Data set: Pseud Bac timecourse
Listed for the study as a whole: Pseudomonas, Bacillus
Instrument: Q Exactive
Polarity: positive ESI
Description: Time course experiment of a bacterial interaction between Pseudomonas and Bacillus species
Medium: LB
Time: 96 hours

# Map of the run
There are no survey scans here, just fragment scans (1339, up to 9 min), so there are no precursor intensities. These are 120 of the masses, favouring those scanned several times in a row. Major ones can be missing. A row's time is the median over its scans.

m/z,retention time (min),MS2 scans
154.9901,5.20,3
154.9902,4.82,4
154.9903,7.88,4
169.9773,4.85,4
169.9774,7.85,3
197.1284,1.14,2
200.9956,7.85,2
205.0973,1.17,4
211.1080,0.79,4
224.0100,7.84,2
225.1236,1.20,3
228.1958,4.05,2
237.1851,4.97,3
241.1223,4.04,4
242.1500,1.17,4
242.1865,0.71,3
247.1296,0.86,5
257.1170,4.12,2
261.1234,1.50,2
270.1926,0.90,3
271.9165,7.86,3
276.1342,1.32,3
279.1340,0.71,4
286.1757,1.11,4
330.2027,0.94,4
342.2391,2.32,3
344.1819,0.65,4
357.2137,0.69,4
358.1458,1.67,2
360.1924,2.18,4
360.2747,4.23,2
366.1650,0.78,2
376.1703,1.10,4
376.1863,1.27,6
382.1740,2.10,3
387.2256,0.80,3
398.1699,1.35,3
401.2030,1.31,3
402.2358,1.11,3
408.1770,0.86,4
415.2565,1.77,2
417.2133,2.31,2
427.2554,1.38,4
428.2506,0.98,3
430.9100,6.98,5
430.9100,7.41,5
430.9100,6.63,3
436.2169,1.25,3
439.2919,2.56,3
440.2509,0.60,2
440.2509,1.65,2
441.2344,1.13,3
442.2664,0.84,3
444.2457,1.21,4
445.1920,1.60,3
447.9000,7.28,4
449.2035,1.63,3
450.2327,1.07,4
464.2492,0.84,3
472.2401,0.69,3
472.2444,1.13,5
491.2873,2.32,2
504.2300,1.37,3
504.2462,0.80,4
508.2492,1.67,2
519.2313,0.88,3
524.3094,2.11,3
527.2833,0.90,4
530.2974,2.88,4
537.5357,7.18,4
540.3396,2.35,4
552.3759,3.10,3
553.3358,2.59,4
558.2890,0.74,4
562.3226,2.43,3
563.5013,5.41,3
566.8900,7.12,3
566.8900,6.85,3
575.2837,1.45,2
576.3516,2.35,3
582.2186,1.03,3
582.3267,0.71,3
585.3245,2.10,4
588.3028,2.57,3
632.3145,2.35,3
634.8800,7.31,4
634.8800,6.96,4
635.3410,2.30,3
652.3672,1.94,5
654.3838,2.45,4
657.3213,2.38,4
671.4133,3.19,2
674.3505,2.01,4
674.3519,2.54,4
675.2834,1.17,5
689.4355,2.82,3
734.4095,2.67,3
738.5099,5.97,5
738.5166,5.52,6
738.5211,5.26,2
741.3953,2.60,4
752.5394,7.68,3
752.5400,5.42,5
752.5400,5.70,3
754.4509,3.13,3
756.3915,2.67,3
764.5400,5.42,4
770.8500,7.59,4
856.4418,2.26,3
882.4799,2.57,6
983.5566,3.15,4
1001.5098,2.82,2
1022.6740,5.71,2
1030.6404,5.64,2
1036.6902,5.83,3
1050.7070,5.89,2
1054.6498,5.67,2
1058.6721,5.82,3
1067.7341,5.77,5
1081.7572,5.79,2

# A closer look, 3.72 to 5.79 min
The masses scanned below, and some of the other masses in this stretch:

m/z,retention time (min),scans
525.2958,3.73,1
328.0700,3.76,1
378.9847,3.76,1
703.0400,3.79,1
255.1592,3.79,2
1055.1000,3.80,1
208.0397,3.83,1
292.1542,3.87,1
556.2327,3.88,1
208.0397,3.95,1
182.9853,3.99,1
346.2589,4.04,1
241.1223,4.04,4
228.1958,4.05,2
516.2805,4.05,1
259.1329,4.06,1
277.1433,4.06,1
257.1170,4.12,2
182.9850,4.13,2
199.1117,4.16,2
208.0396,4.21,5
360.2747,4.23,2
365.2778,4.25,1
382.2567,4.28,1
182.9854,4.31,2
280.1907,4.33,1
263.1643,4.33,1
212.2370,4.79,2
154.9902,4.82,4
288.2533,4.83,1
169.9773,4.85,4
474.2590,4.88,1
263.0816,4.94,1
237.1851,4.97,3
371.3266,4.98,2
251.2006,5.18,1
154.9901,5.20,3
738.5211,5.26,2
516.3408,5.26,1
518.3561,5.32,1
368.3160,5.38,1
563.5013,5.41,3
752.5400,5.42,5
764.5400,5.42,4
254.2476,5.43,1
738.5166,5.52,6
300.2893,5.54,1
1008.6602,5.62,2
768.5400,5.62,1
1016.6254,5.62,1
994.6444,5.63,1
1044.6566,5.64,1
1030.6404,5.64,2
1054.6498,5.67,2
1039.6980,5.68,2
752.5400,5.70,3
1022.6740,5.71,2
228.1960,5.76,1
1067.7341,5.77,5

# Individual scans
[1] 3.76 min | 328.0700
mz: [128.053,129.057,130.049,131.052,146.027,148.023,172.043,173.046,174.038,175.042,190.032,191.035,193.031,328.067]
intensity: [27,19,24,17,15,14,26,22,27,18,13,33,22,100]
No confident match or formula.

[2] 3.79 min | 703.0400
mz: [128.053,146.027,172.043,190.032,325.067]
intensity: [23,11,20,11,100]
Formula C19H21F3N2O21S ([M+H]+), rings plus double bonds: 9. No structure assigned.
Annotated peaks:
128.053 C6H10NS+
146.027 C5H8NO2S+
172.043 C7H10NO2S+

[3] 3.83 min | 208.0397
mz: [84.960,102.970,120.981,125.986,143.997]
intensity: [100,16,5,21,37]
Reads as calcium adduct ion (CaC7H10N3O2+).

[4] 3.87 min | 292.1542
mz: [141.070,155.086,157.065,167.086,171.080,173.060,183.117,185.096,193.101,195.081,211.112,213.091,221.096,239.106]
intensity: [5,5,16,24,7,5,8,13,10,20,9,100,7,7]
Composition C16H22NO4+; not identified further.
Annotated peaks:
141.070 C11H9+
155.086 C12H11+
157.065 C11H9O+
167.086 C13H11+
171.080 C12H11O+
173.060 C11H9O2+
183.117 C14H15+
185.096 C13H13O+
193.101 C15H13+
195.081 C14H11O+
211.112 C15H15O+
213.091 C14H13O2+
221.096 C16H13O+
239.106 C16H15O2+ (loss of 2 H2O + NH3)

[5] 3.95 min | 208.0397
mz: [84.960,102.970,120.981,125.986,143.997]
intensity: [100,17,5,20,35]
Reads as calcium adduct ion (CaC7H10N3O2+).

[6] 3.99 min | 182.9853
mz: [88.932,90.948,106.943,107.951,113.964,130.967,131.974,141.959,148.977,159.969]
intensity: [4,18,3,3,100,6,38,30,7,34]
Likely inorganic or metal-containing ion.

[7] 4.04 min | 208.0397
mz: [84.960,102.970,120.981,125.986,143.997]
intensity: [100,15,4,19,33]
Reads as calcium adduct ion (CaC7H10N3O2+).

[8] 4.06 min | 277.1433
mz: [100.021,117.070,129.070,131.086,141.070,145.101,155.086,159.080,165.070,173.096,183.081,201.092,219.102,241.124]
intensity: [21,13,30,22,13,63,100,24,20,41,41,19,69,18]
Composition C16H21O4+; not identified further.
Annotated peaks:
117.070 C9H9+
129.070 C10H9+
131.086 C10H11+
141.070 C11H9+
145.101 C11H13+
155.086 C12H11+
159.080 C11H11O+
165.070 C13H9+
173.096 C12H13O+
183.081 C13H11O+
201.092 C13H13O2+ (loss of C3H8O2)
219.102 C13H15O3+ (loss of C3H6O)

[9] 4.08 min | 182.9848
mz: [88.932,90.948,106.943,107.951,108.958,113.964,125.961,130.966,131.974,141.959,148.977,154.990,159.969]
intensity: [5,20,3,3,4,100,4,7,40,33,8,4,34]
Likely inorganic or metal-containing ion.

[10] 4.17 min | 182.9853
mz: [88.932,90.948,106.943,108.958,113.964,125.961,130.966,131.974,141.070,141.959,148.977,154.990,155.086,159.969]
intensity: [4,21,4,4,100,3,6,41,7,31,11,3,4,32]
Reads as iron adduct ion (FeC5H7N2O2+).

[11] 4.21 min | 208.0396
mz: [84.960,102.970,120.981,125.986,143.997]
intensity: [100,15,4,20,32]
Reads as calcium adduct ion (CaC7H10N3O2+).

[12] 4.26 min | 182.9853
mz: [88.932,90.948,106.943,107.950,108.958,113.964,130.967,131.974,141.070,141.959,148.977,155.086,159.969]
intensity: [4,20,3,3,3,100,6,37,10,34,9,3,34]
Reads as iron adduct ion (FeC5H7N2O2+).

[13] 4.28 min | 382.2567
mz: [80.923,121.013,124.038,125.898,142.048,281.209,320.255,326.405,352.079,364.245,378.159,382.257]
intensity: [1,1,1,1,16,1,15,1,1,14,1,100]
Ion C19H37NNaO5+, likely [M+Na]+ of C19H37NO5; structure open.
Candidates for C19H37NO5 [M+Na]+, with the chance of each:
CCCCCCCCCCCCC(O)CC(=O)NC(C(=O)O)C(C)O (in silico) (0.14)
none of these (0.86)
Annotated peaks:
121.013 C3H5O5+
124.038 C4H7NNaO2+
142.048 C4H9NNaO3+
281.209 C15H30NaO3+
320.255 C18H35NNaO2+ (loss of CH2O3)
364.245 C19H35NNaO4+ (loss of H2O)
382.257 C19H37NNaO5+ (precursor)

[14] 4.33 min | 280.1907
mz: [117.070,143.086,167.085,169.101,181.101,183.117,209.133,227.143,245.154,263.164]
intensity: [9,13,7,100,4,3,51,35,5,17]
Composition C16H26NO3+; not identified further.
Annotated peaks:
117.070 C9H9+
143.086 C11H11+
167.085 C13H11+
169.101 C13H13+
181.101 C14H13+
209.133 C16H17+
227.143 C16H19O+ (loss of 2 H2O + NH3)
245.154 C16H21O2+ (loss of H2O + NH3)
263.164 C16H23O3+ (loss of NH3)

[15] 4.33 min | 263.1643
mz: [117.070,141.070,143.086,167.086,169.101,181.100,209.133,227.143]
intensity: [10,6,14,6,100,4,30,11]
Composition C16H23O3+; not identified further.
Annotated peaks:
117.070 C9H9+
141.070 C11H9+
143.086 C11H11+
167.086 C13H11+
169.101 C13H13+
209.133 C16H17+ (loss of 3 H2O)
227.143 C16H19O+ (loss of 2 H2O)

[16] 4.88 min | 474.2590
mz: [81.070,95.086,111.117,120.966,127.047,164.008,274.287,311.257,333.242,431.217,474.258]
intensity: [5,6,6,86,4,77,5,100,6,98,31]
Ion C21H42NNaO7P+, likely [M+Na]+ of C21H42NO7P; structure open.
Annotated peaks:
81.070 C6H9+
95.086 C7H11+
111.117 C8H15+
164.008 C2H8NNaO4P+
311.257 C19H35O3+
431.217 C19H37NaO7P+ (loss of C2H5N)
474.258 C21H42NNaO7P+ (precursor)

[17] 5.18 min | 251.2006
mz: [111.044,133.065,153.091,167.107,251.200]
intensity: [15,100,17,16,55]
Composition C16H27O2+; not identified further.
Annotated peaks:
111.044 C6H7O2+
133.065 C9H9O+
153.091 C9H13O2+ (loss of C7H14)
167.107 C10H15O2+ (loss of C6H12)
251.200 C16H27O2+ (precursor)

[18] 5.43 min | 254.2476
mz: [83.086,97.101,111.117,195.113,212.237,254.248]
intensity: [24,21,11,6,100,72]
Composition C16H32NO+; not identified further.
Annotated peaks:
83.086 C6H11+
97.101 C7H13+
111.117 C8H15+
212.237 C14H30N+ (loss of C2H2O)
254.248 C16H32NO+ (precursor)

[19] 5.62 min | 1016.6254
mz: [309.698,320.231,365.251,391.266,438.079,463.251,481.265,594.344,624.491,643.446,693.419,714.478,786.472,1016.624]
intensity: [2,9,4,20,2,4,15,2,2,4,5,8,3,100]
[M+Na]+ of C50H87N7O13; a weak lead is CC(C)CCCCCCCC1CC(=O)NC(CCC(=O)O)C(=O)NC(CC(C)C)C(=O)NC(CC(C)C)C(=O)NC(C(C)C)C(=O)NC(CC(=O)O)C(=O)NC(CC(C)C)C(=O)NC(C(C)C)C(=O)O1 or something close to it.
Candidates for C50H87N7O13 [M+Na]+, with the chance of each:
CC(C)CCCCCCCC1CC(=O)NC(CCC(=O)O)C(=O)NC(CC(C)C)C(=O)NC(CC(C)C)C(=O)NC(C(C)C)C(=O)NC(CC(=O)O)C(=O)NC(CC(C)C)C(=O)NC(C(C)C)C(=O)O1 (0.43)
CCC(C)CCCCCCC1CC(=O)NC(CCC(=O)O)C(=O)NC(CC(C)C)C(=O)NC(CC(C)C)C(=O)NC(C(C)C)C(=O)NC(CC(=O)O)C(=O)NC(CC(C)C)C(=O)NC(C(C)C)C(=O)O1 (0.06)
none of these (0.51)
Annotated peaks:
320.231 C16H31N3NaO2+
391.266 C16H35N6O5+
1016.624 C50H87N7NaO13+ (precursor)

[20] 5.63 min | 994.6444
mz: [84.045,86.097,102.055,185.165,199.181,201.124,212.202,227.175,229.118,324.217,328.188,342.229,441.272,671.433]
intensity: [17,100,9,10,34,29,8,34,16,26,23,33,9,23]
Appears at about the same time as scan 19, and together they fit one molecule, C50H87N7O13, as [M+Na]+ there and [M+H]+ here. That would make the ion C50H88N7O13+.
Candidates for C50H87N7O13 [M+H]+, with the chance of each:
CC(C)CCCCCCCC1CC(=O)NC(CCC(=O)O)C(=O)NC(CC(C)C)C(=O)NC(CC(C)C)C(=O)NC(C(C)C)C(=O)NC(CC(=O)O)C(=O)NC(CC(C)C)C(=O)NC(C(C)C)C(=O)O1 (0.46)
CCC(C)CCCCCCC1CC(=O)NC(CCC(=O)O)C(=O)NC(CC(C)C)C(=O)NC(CC(C)C)C(=O)NC(C(C)C)C(=O)NC(CC(=O)O)C(=O)NC(CC(C)C)C(=O)NC(C(C)C)C(=O)O1 (0.12)
Lipopeptide NO, CC(C)CCCCCCC1CC(=O)NC(CCC(=O)O)C(=O)NC(CC(C)C)C(=O)NC(CC(C)C)C(=O)NC(C(C)C)C(=O)NC(CC(=O)O)C(=O)NC(CC(C)C)C(=O)NC(CC(C)C)C(=O)O1 (0.05)
none of these (0.37)
Annotated peaks:
84.045 C4H6NO+
86.097 C5H12N+
102.055 C4H8NO2+
185.165 C10H21N2O+
199.181 C11H23N2O+
201.124 C9H17N2O3+
227.175 C12H23N2O2+
229.118 C10H17N2O4+
324.217 C18H30NO4+
342.229 C19H28N5O+

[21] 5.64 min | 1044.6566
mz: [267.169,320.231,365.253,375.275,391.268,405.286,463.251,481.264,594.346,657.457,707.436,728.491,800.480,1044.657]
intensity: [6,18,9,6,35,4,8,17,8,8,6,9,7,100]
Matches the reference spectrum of Surfactin B. Formula C52H91N7O13, ion [M+Na]+, structure CC(C)CCCCCCCCC1CC(=O)NC(CCC(=O)O)C(=O)NC(CC(C)C)C(=O)NC(CC(C)C)C(=O)NC(C(C)C)C(=O)NC(CC(=O)O)C(=O)NC(CC(C)C)C(=O)NC(CC(C)C)C(=O)O1. Chain, branch and double-bond positions are not determined.
Annotated peaks:
267.169 C12H24N2NaO3+
320.231 C16H31N3NaO2+
1044.657 C52H91N7NaO13+ (precursor)

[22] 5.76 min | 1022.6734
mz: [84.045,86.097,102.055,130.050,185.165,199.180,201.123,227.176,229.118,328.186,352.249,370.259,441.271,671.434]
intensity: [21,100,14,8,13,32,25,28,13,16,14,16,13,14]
Elutes with scan 21, and together they fit one molecule, C52H91N7O13, as [M+Na]+ there and [M+H]+ here. So this ion is probably C52H92N7O13+.
Candidates for C52H91N7O13 [M+H]+, with the chance of each:
CC(C)CCCCCCCCCC1CC(=O)NC(CCC(=O)O)C(=O)NC(CC(C)C)C(=O)NC(CC(C)C)C(=O)NC(C(C)C)C(=O)NC(CC(=O)O)C(=O)NC(CC(C)C)C(=O)NC(C(C)C)C(=O)O1 (0.44)
CCC(C)CCCCCCCCC1CC(=O)NC(CCC(=O)O)C(=O)NC(CC(C)C)C(=O)NC(CC(C)C)C(=O)NC(C(C)C)C(=O)NC(CC(=O)O)C(=O)NC(CC(C)C)C(=O)NC(C(C)C)C(=O)O1 (0.12)
CCCCCCCCCCCCCC1OC(=O)C(CC(C)C)NC(=O)C(CC(C)C)NC(=O)C(CC(=O)O)NC(=O)C(C(C)C)NC(=O)C(CC(C)C)NC(=O)C(C(C)C)NC(=O)C(CCC(=O)O)NC1=O (0.04)
none of these (0.40)
Annotated peaks:
84.045 C4H6NO+
86.097 C5H12N+
102.055 C4H8NO2+
130.050 C5H8NO3+
185.165 C10H21N2O+
199.180 C11H23N2O+
201.123 C9H17N2O3+
227.176 C12H23N2O2+
229.118 C10H17N2O4+
328.186 C15H26N3O5+

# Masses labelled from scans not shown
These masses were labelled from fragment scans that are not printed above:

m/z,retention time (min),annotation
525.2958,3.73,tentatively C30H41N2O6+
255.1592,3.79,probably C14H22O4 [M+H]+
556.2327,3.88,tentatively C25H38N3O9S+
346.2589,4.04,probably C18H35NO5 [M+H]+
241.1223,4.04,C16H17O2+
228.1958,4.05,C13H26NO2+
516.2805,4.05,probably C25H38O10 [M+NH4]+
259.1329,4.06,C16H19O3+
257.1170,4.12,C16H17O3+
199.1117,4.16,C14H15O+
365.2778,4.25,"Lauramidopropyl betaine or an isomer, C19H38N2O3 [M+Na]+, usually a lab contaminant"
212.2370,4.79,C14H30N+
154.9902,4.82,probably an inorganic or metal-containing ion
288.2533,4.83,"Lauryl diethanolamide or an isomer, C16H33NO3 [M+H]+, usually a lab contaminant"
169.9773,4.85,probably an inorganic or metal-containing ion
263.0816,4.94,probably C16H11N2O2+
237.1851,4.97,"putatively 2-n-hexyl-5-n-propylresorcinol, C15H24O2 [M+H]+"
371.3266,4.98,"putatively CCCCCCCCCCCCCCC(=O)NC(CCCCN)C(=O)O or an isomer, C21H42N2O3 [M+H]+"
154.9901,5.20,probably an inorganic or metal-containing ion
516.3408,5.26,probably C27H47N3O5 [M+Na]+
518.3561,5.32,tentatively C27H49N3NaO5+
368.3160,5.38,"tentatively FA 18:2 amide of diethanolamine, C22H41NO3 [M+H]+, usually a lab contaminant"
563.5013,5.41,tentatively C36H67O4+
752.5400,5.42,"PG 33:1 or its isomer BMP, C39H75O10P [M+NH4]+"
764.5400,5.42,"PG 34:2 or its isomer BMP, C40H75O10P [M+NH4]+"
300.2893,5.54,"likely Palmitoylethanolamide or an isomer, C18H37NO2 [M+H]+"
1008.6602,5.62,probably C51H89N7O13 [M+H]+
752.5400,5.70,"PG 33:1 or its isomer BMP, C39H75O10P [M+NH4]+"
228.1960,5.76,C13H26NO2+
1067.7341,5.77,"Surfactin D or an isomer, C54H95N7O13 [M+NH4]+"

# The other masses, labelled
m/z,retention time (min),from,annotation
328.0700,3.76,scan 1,unlabelled
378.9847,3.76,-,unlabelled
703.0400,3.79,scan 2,probably C19H21F3N2O21S [M+H]+
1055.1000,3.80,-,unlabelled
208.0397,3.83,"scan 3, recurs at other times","probably a calcium adduct ion (perhaps background, or a peak's tail)"
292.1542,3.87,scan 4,C16H22NO4+
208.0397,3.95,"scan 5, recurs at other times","probably a calcium adduct ion (perhaps background, or a peak's tail)"
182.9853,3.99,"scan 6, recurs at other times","probably an inorganic or metal-containing ion (perhaps background, or a peak's tail)"
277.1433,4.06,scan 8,C16H21O4+
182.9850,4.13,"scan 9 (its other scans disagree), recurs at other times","probably an inorganic or metal-containing ion (perhaps background, or a peak's tail)"
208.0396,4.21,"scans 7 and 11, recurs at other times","probably a calcium adduct ion (perhaps background, or a peak's tail)"
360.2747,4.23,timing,probably [M+H]+ of the molecule that gives 382.2567 (C19H37NO5)
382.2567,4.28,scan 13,probably C19H37NO5 [M+Na]+
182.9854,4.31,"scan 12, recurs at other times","probably an iron adduct ion (perhaps background, or a peak's tail)"
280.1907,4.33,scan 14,C16H26NO3+
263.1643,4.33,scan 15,C16H23O3+
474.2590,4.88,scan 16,probably C21H42NO7P [M+Na]+
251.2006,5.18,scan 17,C16H27O2+
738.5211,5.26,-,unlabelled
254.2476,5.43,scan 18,C16H32NO+
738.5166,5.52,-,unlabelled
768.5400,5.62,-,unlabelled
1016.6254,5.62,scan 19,"tentatively CC(C)CCCCCCCC1CC(=O)NC(CCC(=O)O)C(=O)NC(CC(C)C)C(=O)NC(CC(C)C)C(=O)NC(C(C)C)C(=O)NC(CC(=O)O)C(=O)NC(CC(C)C)C(=O)NC(C(C)C)C(=O)O1 or an isomer, C50H87N7O13 [M+Na]+"
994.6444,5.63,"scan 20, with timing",probably [M+H]+ of the molecule that gives 1016.6254 (C50H87N7O13)
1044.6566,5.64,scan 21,"putatively Surfactin B or an isomer, C52H91N7O13 [M+Na]+"
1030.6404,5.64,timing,probably [M+Na]+ of the molecule that gives 1008.6602 (C51H89N7O13)
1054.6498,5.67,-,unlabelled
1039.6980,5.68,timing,probably [M+NH4]+ of the molecule that gives 1044.6566 (putatively Surfactin B or an isomer)
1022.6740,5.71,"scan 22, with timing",probably [M+H]+ of the molecule that gives 1044.6566 (putatively Surfactin B or an isomer)

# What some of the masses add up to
- At 4.28 min, 2 masses probably come from one molecule, C19H37NO5: 382.2567 [M+Na]+ and 360.2747 [M+H]+.
- At 5.62 min, 2 masses probably come from one molecule, C51H89N7O13: 1008.6602 [M+H]+ and 1030.6404 [M+Na]+.
- At 5.62 min, 2 masses probably come from one molecule, tentatively CC(C)CCCCCCCC1CC(=O)NC(CCC(=O)O)C(=O)NC(CC(C)C)C(=O)NC(CC(C)C)C(=O)NC(C(C)C)C(=O)NC(CC(=O)O)C(=O)NC(CC(C)C)C(=O)NC(C(C)C)C(=O)O1 or an isomer (C50H87N7O13): 1016.6254 [M+Na]+ and 994.6444 [M+H]+.
- At 5.64 min, 3 masses probably come from one molecule, putatively Surfactin B or an isomer (C52H91N7O13): 1044.6566 [M+Na]+, 1022.6740 [M+H]+ and 1039.6980 [M+NH4]+.